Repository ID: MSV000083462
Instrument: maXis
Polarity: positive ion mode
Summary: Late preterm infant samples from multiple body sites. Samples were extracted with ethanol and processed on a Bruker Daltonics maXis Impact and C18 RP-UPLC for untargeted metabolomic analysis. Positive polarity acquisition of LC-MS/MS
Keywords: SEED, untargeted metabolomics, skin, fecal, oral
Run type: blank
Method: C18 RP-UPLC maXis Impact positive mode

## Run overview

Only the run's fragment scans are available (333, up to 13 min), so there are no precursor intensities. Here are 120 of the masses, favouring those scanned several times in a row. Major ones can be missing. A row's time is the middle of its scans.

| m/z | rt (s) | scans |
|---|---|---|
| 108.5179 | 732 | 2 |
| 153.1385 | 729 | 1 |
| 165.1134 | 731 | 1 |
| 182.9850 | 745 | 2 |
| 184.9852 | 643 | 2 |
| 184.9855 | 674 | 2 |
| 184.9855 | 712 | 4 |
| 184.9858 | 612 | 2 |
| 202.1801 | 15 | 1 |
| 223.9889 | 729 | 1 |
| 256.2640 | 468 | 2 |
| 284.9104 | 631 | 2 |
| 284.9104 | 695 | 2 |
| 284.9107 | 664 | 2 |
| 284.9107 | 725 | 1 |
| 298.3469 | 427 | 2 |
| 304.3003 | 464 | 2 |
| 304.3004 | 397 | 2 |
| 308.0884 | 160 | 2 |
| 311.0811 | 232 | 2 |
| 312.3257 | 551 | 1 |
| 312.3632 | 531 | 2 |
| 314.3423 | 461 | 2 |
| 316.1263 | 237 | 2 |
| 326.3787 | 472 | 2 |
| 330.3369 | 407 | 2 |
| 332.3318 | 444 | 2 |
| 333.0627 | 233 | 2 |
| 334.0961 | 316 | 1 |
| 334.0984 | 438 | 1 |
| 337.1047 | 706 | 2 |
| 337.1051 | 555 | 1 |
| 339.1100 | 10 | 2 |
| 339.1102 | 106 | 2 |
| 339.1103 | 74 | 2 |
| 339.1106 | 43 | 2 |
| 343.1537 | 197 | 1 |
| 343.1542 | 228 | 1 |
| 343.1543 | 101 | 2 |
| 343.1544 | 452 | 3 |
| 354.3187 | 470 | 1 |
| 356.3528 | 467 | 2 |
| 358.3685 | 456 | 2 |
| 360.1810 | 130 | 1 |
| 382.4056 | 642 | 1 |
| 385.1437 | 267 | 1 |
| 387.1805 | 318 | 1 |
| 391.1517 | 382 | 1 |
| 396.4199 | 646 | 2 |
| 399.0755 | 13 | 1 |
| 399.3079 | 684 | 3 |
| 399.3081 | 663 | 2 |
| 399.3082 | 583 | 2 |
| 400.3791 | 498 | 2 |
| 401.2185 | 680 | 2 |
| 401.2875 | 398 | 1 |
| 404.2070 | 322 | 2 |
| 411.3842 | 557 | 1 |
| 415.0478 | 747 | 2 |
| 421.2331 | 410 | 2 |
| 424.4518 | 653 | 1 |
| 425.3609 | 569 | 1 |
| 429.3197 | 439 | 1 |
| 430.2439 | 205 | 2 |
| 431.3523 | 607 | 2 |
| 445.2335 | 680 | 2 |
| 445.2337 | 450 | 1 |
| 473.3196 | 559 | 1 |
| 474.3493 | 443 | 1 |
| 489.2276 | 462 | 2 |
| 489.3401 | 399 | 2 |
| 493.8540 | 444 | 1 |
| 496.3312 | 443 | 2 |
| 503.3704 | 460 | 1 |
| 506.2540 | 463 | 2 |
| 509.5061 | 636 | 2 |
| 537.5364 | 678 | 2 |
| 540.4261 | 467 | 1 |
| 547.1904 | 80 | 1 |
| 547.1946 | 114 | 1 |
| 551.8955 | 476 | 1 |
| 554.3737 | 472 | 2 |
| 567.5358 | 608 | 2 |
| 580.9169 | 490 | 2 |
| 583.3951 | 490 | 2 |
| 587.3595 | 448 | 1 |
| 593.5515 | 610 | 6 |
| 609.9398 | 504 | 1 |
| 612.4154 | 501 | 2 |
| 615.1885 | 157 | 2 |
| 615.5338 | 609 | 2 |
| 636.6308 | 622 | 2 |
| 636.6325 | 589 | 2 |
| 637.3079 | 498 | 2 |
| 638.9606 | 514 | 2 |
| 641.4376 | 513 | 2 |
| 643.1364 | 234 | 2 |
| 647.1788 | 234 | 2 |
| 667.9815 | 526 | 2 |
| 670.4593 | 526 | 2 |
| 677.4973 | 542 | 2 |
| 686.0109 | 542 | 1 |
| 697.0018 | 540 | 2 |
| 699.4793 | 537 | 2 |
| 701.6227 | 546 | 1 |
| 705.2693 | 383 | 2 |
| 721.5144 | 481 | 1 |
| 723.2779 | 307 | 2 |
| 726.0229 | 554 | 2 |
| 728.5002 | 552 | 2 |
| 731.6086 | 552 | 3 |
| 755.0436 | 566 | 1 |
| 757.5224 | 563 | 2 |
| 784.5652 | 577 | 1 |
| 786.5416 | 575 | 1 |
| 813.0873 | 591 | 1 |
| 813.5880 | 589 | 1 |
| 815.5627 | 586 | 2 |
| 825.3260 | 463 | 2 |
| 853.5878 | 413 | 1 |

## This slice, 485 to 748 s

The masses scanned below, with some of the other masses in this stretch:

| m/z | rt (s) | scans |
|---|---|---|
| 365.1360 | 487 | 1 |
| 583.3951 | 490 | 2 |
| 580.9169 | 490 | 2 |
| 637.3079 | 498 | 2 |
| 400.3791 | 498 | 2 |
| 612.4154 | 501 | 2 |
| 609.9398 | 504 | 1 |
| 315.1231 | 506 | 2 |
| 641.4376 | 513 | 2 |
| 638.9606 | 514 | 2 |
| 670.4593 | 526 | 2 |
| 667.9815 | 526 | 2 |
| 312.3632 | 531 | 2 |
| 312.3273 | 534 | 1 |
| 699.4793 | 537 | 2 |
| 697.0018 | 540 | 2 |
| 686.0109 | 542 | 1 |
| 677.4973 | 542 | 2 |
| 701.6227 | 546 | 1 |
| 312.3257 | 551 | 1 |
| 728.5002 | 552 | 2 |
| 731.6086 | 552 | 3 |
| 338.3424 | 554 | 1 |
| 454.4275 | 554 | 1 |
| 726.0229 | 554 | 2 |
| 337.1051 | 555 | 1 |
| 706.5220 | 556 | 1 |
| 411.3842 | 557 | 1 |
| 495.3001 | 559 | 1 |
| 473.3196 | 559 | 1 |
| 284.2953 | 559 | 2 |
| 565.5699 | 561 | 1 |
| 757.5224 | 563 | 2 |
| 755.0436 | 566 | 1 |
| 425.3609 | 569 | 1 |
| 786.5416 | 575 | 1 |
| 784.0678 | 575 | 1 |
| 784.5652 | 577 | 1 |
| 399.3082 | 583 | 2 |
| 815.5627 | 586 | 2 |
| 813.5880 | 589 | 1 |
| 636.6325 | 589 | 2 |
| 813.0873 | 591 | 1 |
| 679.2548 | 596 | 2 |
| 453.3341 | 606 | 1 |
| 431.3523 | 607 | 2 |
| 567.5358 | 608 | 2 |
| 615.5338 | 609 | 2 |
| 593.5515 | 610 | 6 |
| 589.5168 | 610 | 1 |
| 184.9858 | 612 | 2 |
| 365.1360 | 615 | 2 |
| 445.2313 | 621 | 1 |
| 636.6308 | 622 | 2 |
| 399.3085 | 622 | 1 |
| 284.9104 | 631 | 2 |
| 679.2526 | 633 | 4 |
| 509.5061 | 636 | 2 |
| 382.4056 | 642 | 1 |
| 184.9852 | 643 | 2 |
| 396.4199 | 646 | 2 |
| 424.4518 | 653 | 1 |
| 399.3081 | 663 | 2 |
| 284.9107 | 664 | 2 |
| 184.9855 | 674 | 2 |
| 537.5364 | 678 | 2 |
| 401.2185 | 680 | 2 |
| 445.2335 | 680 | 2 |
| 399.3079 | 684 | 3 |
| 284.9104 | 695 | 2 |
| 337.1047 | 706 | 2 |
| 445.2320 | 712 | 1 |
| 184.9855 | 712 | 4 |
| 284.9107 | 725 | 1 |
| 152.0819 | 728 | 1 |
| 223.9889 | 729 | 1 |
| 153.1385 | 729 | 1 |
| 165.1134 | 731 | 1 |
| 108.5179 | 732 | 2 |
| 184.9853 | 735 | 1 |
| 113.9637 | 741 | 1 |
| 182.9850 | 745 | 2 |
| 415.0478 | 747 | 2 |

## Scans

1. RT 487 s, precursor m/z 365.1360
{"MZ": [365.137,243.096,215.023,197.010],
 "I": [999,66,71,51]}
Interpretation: Ion formula probably C20H22NaO5+. This scan alone may not settle the call.

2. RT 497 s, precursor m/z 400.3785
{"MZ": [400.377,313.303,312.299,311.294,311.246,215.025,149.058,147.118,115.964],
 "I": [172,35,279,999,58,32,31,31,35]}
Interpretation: Ion formula probably C24H50NO3+. This scan alone may not settle the call.
Assigned peaks:
311.294: C20H39O2+ (C4H11NO lost)
400.377: precursor
Structure candidates for C24H50NO3 [M]+, most likely first:
2-hydroxyethyl-dimethyl-(2-octadecanoyloxyethyl)azanium, CCCCCCCCCCCCCCCCCC(=O)OCC[N+](C)(C)CCO: 0.34
other: 0.66

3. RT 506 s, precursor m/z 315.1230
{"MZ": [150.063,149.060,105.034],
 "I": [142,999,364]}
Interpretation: [M+H]+ of C18H18O5; probably Diethylene glycol dibenzoate, O=C(OCCOCCOC(=O)c1ccccc1)c1ccccc1 or a near isomer.
Assigned peaks:
105.034: C7H5O+
149.060: C9H9O2+ (C9H10O3 lost)
Structure candidates for C18H18O5 [M+H]+, most likely first:
Diethylene glycol dibenzoate, O=C(OCCOCCOC(=O)c1ccccc1)c1ccccc1: 0.42
other: 0.58

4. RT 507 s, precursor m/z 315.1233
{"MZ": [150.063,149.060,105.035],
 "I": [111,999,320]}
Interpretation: [M+H]+ of C18H18O5; probably Diethylene glycol dibenzoate, O=C(OCCOCCOC(=O)c1ccccc1)c1ccccc1 or a near isomer.
Assigned peaks:
105.035: C7H5O+
149.060: C9H9O2+ (C9H10O3 lost)
Structure candidates for C18H18O5 [M+H]+, most likely first:
Diethylene glycol dibenzoate, O=C(OCCOCCOC(=O)c1ccccc1)c1ccccc1: 0.42
other: 0.58

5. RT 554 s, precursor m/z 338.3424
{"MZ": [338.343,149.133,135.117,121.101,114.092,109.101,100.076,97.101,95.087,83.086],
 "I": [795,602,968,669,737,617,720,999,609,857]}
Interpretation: Likely formula C22H43NO ([M+H]+, ion C22H44NO+).
Assigned peaks:
83.086: C6H11+
95.087: C7H11+
97.101: C7H13+
100.076: C5H10NO+
109.101: C8H13+
114.092: C6H12NO+
121.101: C9H13+
135.117: C10H15+
149.133: C11H17+
338.343: precursor

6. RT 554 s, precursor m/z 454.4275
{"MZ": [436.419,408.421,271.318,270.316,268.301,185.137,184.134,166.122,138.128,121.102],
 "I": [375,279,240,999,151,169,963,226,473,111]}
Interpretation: [M+H]+ of C28H55NO3; a weak lead is 10-(octadecylamino)-10-oxodecanoic acid, CCCCCCCCCCCCCCCCCCNC(=O)CCCCCCCCC(=O)O or something close to it. This scan alone may not settle the call.
Assigned peaks:
121.102: C9H13+
138.128: C9H16N+
166.122: C10H16NO+
184.134: C10H18NO2+
268.301: C18H38N+ (C10H18O3 lost)
270.316: C18H40N+ (C10H16O3 lost)
408.421: C27H54NO+ (CH2O2 lost)
436.419: C28H54NO2+ (H2O lost)

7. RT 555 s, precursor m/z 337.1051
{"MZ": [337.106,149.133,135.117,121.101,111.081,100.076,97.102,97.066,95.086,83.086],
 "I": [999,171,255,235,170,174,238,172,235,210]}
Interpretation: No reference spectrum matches. No formula scored well. Low-mass fragments fit 97.102 C7H13+, 83.086 C6H11+.

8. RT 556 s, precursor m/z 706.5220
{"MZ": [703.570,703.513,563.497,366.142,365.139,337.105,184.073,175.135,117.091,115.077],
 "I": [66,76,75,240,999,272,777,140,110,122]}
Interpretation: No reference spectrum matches. No formula scored well. Low-mass fragments fit 115.077 C6H11O2+.

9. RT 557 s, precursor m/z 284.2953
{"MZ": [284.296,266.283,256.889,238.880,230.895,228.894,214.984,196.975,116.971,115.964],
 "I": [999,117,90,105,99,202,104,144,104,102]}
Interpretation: Ion formula probably C18H38NO+. This scan alone may not settle the call.

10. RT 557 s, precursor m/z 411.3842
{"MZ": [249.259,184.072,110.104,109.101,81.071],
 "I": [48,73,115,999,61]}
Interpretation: Likely formula C26H50O3 ([M+H]+, ion C26H51O3+). This scan alone may not settle the call.
Assigned peaks:
81.071: C6H9+
109.101: C8H13+
249.259: C18H33+ (C8H18O3 lost)

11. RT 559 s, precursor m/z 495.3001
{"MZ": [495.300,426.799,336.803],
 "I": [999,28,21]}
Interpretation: Composition C29H45NaO3P+; not identified further. Another ion of the same compound would help confirm this.

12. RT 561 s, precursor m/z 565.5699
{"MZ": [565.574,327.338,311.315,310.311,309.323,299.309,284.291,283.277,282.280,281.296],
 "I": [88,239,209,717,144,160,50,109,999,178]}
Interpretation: [M+H]+ of C36H72N2O2; probably N-[2-(hexadecanoylamino)ethyl]octadecanamide, CCCCCCCCCCCCCCCCCC(=O)NCCNC(=O)CCCCCCCCCCCCCCC or a near isomer.
Assigned peaks:
281.296: C18H37N2+
282.280: C18H36NO+
283.277: C17H35N2O+
299.309: C18H39N2O+
310.311: C20H40NO+
327.338: C20H43N2O+
565.574: precursor

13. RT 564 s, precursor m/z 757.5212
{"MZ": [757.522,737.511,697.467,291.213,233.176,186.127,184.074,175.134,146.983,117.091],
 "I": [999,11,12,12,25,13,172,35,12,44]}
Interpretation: Ion formula probably C42H75N2NaO6P+. Another ion of the same compound would help confirm this.
Assigned peaks:
117.091: C6H13O2+
175.134: C9H19O3+
291.213: C22H27+
697.467: C39H67N2NaO5P+ (C3H8O lost)
757.522: precursor

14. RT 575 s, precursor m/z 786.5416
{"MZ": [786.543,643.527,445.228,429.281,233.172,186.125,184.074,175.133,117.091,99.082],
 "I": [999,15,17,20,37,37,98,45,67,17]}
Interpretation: Ion formula probably C44H78NNaO7P+. Another ion of the same compound would help confirm this.
Assigned peaks:
99.082: C6H11O+
117.091: C6H13O2+
175.133: C9H19O3+
186.125: C11H17NNa+
786.543: precursor

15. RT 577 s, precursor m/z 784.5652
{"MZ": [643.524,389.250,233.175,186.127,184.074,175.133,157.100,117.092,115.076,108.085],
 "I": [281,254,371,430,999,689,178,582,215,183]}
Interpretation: [M]+ of C44H83NO6PS; a weak lead is arachidonoyl monothiophosphatidylcholine, CCCCCC=CCC=CCC=CCC=CCCCC(=O)SC(COCCCCCCCCCCCCCCCC)COP(=O)(O)OCC[N+](C)(C)C or something close to it. This scan alone may not settle the call.
Assigned peaks:
115.076: C6H11O2+
117.092: C6H13O2+
157.100: C12H13+
175.133: C9H19O3+
186.127: C13H16N+
Structure candidates for C44H83NO6PS [M]+, most likely first:
arachidonoyl monothiophosphatidylcholine, CCCCCC=CCC=CCC=CCC=CCCCC(=O)SC(COCCCCCCCCCCCCCCCC)COP(=O)(O)OCC[N+](C)(C)C: 0.31
other: 0.69

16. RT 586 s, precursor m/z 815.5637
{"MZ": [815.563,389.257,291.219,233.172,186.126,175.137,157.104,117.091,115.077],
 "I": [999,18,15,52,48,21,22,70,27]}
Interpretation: Ion formula probably C46H81NaO8P+. Another ion of the same compound would help confirm this.
Assigned peaks:
115.077: C6H11O2+
117.091: C6H13O2+
815.563: precursor

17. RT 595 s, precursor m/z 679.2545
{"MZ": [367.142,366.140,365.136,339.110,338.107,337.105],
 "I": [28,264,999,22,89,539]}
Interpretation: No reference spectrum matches. Candidate ion formulas, none certain: C40H39O10+ 0.13.

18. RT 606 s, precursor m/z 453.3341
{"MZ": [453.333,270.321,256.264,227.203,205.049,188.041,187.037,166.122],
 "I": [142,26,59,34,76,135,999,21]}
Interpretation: Ion formula probably C28H46NaO3+.
Structure candidates for C28H46O3 [M+Na]+, most likely first:
Cc1c(O)cc2c(c1C=O)OC(C)(CCCC(C)CCCC(C)CCCC(C)C)CC2: 0.11
Cc1cc(O)c(C=O)c2c1OC(C)(CCCC(C)CCCC(C)CCCC(C)C)CC2: 0.10
CC(=O)c1c(O)ccc2c1OC(C)(CCCC(C)CCCC(C)CCCC(C)C)CC2: 0.06
CC(=O)c1cc2c(cc1O)OC(C)(CCCC(C)CCCC(C)CCCC(C)C)CC2: 0.04
other: 0.69

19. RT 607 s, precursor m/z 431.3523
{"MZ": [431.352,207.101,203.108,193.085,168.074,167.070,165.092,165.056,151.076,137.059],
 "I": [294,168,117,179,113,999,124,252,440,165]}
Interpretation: Likely formula C28H46O3 ([M+H]+, ion C28H47O3+).
Assigned peaks:
137.059: C8H9O2+
151.076: C9H11O2+
165.056: C9H9O3+
165.092: C10H13O2+
167.070: C9H11O3+
193.085: C11H13O3+
203.108: C13H15O2+
207.101: C12H15O3+
431.352: precursor
Structure candidates for C28H46O3 [M+H]+, most likely first:
CC1=C(C)C2=C(CCC(C)(CCCC(C)CCCC(C)CCCC(C)C)O2)C(=O)C1=O: 0.11
CC(=CCC1=C(O)C(C)=C(C)C(=O)C1=O)CCCC(C)CCCC(C)CCCC(C)C: 0.06
Cc1c(O)cc2c(c1C)OC(C)(CCCC(C)CCCC(C)CCCC(C)C)CC2=O: 0.05
Cc1c(O)cc2c(c1C=O)OC(C)(CCCC(C)CCCC(C)CCCC(C)C)CC2: 0.03
other: 0.75

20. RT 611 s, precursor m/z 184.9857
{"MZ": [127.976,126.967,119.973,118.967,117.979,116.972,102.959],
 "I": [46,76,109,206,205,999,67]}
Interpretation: Reads as inorganic or metal-containing ion.

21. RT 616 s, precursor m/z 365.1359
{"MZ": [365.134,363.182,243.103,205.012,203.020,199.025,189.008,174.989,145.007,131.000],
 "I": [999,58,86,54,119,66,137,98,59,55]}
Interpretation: Ion formula probably C20H22NaO5+. This scan alone may not settle the call.

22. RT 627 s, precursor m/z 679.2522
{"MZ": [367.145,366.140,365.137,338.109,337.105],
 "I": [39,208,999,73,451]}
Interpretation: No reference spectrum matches. Candidate ion formulas, none certain: C40H39O10+ 0.16.

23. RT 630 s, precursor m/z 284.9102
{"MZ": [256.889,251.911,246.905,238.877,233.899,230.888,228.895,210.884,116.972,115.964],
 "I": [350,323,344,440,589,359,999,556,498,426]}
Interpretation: Reads as inorganic or metal-containing ion.

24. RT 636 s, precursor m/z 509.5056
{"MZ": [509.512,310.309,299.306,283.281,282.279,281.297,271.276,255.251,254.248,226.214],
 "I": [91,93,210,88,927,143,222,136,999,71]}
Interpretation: [M+H]+ of C32H64N2O2; a weak lead is N-[2-(tetradecanoylamino)ethyl]hexadecanamide, CCCCCCCCCCCCCCCC(=O)NCCNC(=O)CCCCCCCCCCCCC or something close to it.
Assigned peaks:
254.248: C16H32NO+
271.276: C16H35N2O+
281.297: C18H37N2+
282.279: C18H36NO+
299.306: C18H39N2O+
310.309: C20H40NO+ (C12H25NO lost)

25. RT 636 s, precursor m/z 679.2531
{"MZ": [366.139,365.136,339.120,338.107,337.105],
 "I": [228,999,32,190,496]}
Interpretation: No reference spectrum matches. Candidate ion formulas, none certain: C40H39O10+ 0.13.

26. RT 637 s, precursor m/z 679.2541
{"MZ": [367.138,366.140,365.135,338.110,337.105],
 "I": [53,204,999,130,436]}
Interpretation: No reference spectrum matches. Candidate ion formulas, none certain: C40H39O10+ 0.16.

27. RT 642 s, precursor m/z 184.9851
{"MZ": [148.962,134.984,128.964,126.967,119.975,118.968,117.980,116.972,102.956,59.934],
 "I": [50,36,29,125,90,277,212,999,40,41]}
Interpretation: Reads as inorganic or metal-containing ion.

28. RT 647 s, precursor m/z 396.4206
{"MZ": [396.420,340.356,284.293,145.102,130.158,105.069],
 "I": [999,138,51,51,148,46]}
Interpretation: Likely formula C26H53NO ([M+H]+, ion C26H54NO+).
Assigned peaks:
130.158: C8H20N+
284.293: C18H38NO+ (C8H16 lost)
340.356: C22H46NO+ (C4H8 lost)
396.420: precursor
Structure candidates for C26H53NO [M+H]+, most likely first:
N,N-dibutyloctadecanamide, CCCCCCCCCCCCCCCCCC(=O)N(CCCC)CCCC: 0.42
N,N-bis(2-methylpropyl)octadecanamide, CCCCCCCCCCCCCCCCCC(=O)N(CC(C)C)CC(C)C: 0.21
16-methyl-N-octylheptadecanamide, CCCCCCCCNC(=O)CCCCCCCCCCCCCCC(C)C: 0.10
N-octyloctadecanamide, CCCCCCCCCCCCCCCCCC(=O)NCCCCCCCC: 0.05
other: 0.22

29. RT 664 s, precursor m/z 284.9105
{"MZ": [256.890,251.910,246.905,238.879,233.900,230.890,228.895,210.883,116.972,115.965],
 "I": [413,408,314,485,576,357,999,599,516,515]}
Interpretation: Reads as inorganic or metal-containing ion.

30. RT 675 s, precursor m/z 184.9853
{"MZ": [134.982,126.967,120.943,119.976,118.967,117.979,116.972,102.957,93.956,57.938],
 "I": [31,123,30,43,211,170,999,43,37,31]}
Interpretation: Reads as inorganic or metal-containing ion.

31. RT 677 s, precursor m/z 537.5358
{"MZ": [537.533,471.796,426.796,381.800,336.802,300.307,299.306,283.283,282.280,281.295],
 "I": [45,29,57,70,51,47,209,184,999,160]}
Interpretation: [M+H]+ of C34H68N2O2; a weak lead is N-[2-(hexadecanoylamino)ethyl]hexadecanamide, CCCCCCCCCCCCCCCC(=O)NCCNC(=O)CCCCCCCCCCCCCCC or something close to it.
Assigned peaks:
281.295: C18H37N2+
282.280: C18H36NO+
299.306: C18H39N2O+
537.533: precursor

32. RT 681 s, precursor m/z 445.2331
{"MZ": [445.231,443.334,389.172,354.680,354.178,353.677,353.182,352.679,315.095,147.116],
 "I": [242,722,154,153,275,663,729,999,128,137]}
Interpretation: Ion formula probably C20H39NaO7P+. This scan alone may not settle the call. Some main peaks are unassigned, so the spectrum may be mixed.

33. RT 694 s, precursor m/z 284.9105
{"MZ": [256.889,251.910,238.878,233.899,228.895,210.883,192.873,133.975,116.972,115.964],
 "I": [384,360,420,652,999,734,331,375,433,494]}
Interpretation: Reads as inorganic or metal-containing ion.

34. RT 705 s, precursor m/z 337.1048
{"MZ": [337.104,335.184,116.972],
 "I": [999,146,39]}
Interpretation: Ion formula probably C27H13+. May be an in-source fragment.

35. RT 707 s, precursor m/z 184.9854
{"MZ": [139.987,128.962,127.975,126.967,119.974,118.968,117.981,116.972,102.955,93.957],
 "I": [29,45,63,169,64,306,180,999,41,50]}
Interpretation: Reads as inorganic or metal-containing ion.

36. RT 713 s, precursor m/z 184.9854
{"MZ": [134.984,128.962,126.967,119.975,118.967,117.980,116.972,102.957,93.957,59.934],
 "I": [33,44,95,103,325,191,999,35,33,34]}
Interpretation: Reads as inorganic or metal-containing ion.

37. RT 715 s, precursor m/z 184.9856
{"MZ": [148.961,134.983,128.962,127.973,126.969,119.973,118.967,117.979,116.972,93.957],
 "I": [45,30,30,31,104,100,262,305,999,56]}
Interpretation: Reads as inorganic or metal-containing ion.

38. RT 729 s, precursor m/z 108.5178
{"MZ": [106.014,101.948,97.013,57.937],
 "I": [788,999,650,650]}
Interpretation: Reads as inorganic or metal-containing ion. This scan alone may not settle the call.

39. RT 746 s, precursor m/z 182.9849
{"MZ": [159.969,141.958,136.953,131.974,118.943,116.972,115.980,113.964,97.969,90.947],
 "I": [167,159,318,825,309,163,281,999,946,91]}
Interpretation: Reads as inorganic or metal-containing ion.

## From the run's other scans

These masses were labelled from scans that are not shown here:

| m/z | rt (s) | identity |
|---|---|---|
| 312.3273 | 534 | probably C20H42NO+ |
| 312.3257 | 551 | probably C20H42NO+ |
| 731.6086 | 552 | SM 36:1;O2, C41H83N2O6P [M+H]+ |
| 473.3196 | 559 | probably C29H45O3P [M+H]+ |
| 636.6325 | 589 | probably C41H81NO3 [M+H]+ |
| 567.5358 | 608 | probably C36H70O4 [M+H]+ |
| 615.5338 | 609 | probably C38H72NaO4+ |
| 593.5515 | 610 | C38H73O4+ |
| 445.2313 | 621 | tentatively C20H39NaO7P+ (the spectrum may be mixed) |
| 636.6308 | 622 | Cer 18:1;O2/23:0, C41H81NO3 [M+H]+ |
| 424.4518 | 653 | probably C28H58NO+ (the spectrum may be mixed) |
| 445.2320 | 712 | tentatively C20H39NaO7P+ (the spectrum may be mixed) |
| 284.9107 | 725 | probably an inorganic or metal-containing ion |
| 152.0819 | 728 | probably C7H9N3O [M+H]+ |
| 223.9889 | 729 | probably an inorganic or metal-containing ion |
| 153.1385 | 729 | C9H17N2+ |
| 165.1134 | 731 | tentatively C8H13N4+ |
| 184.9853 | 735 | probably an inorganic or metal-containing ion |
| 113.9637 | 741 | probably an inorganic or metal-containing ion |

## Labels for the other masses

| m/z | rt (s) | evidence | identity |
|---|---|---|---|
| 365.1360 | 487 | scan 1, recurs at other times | tentatively C20H22NaO5+ (perhaps background, or a peak's tail) |
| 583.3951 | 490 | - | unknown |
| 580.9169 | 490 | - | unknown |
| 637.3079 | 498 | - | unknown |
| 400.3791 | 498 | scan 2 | tentatively C24H50NO3+ |
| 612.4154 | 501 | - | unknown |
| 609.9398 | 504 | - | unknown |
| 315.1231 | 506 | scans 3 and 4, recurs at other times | likely Diethylene glycol dibenzoate or an isomer, C18H18O5 [M+H]+, usually a lab contaminant (perhaps background, or a peak's tail) |
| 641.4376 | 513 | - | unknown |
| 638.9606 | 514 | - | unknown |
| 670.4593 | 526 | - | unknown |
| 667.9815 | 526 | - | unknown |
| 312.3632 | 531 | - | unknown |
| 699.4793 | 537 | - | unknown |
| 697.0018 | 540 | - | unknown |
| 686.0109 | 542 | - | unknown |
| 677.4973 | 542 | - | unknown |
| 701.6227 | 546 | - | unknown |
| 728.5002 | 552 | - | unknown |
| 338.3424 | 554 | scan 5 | probably C22H43NO [M+H]+ |
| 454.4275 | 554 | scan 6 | tentatively 10-(octadecylamino)-10-oxodecanoic acid or an isomer, C28H55NO3 [M+H]+, usually a lab contaminant |
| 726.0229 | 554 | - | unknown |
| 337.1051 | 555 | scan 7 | unknown |
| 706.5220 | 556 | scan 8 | unknown |
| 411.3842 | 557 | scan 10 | probably C26H50O3 [M+H]+ |
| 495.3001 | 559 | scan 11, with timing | probably [M+Na]+ of the molecule that gives 473.3196 (C29H45O3P) |
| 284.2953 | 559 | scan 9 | tentatively C18H38NO+ |
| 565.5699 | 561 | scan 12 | likely N-[2-(hexadecanoylamino)ethyl]octadecanamide or an isomer, C36H72N2O2 [M+H]+, usually a lab contaminant |
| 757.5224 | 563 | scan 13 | tentatively C42H75N2NaO6P+ |
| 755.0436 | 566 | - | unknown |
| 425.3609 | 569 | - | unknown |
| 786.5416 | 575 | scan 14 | tentatively C44H78NNaO7P+ |
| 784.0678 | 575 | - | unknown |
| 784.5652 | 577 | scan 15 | tentatively arachidonoyl monothiophosphatidylcholine or an isomer, C44H83NO6PS [M]+ |
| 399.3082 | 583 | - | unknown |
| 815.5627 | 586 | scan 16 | tentatively C46H81NaO8P+ |
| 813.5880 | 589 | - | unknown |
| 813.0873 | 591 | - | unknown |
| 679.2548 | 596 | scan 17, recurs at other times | unknown (perhaps background, or a peak's tail) |
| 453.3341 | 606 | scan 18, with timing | probably [M+Na]+ of the molecule that gives 431.3523 (C28H46O3) |
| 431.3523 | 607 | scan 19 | probably C28H46O3 [M+H]+ |
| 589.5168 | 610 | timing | probably [M+Na]+ of the molecule that gives 567.5358 (C36H70O4) |
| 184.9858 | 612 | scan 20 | probably an inorganic or metal-containing ion |
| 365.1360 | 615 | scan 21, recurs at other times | tentatively C20H22NaO5+ (perhaps background, or a peak's tail) |
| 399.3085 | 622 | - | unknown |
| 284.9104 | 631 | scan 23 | probably an inorganic or metal-containing ion |
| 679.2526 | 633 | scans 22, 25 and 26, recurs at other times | unknown (perhaps background, or a peak's tail) |
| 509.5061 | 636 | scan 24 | tentatively N-[2-(tetradecanoylamino)ethyl]hexadecanamide or an isomer, C32H64N2O2 [M+H]+, usually a lab contaminant |
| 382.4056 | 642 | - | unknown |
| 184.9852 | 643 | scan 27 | probably an inorganic or metal-containing ion |
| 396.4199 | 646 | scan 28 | probably C26H53NO [M+H]+ |
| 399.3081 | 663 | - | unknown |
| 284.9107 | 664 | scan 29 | probably an inorganic or metal-containing ion |
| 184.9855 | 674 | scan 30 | probably an inorganic or metal-containing ion |
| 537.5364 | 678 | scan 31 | tentatively N-[2-(hexadecanoylamino)ethyl]hexadecanamide or an isomer, C34H68N2O2 [M+H]+, usually a lab contaminant |
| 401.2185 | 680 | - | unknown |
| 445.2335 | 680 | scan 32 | tentatively C20H39NaO7P+ (the spectrum may be mixed) |
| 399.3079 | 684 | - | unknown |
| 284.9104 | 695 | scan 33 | probably an inorganic or metal-containing ion |
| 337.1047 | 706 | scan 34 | tentatively C27H13+ |
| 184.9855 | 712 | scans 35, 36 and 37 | probably an inorganic or metal-containing ion |
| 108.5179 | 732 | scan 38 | probably an inorganic or metal-containing ion |
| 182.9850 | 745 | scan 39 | probably an inorganic or metal-containing ion |
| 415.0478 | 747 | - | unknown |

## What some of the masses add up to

- At 559 s, 2 masses probably come from one molecule, C29H45O3P: 473.3196 [M+H]+ and 495.3001 [M+Na]+.
- At 607 s, 2 masses probably come from one molecule, C28H46O3: 431.3523 [M+H]+ and 453.3341 [M+Na]+.
- At 608 s, 2 masses probably come from one molecule, C36H70O4: 567.5358 [M+H]+ and 589.5168 [M+Na]+.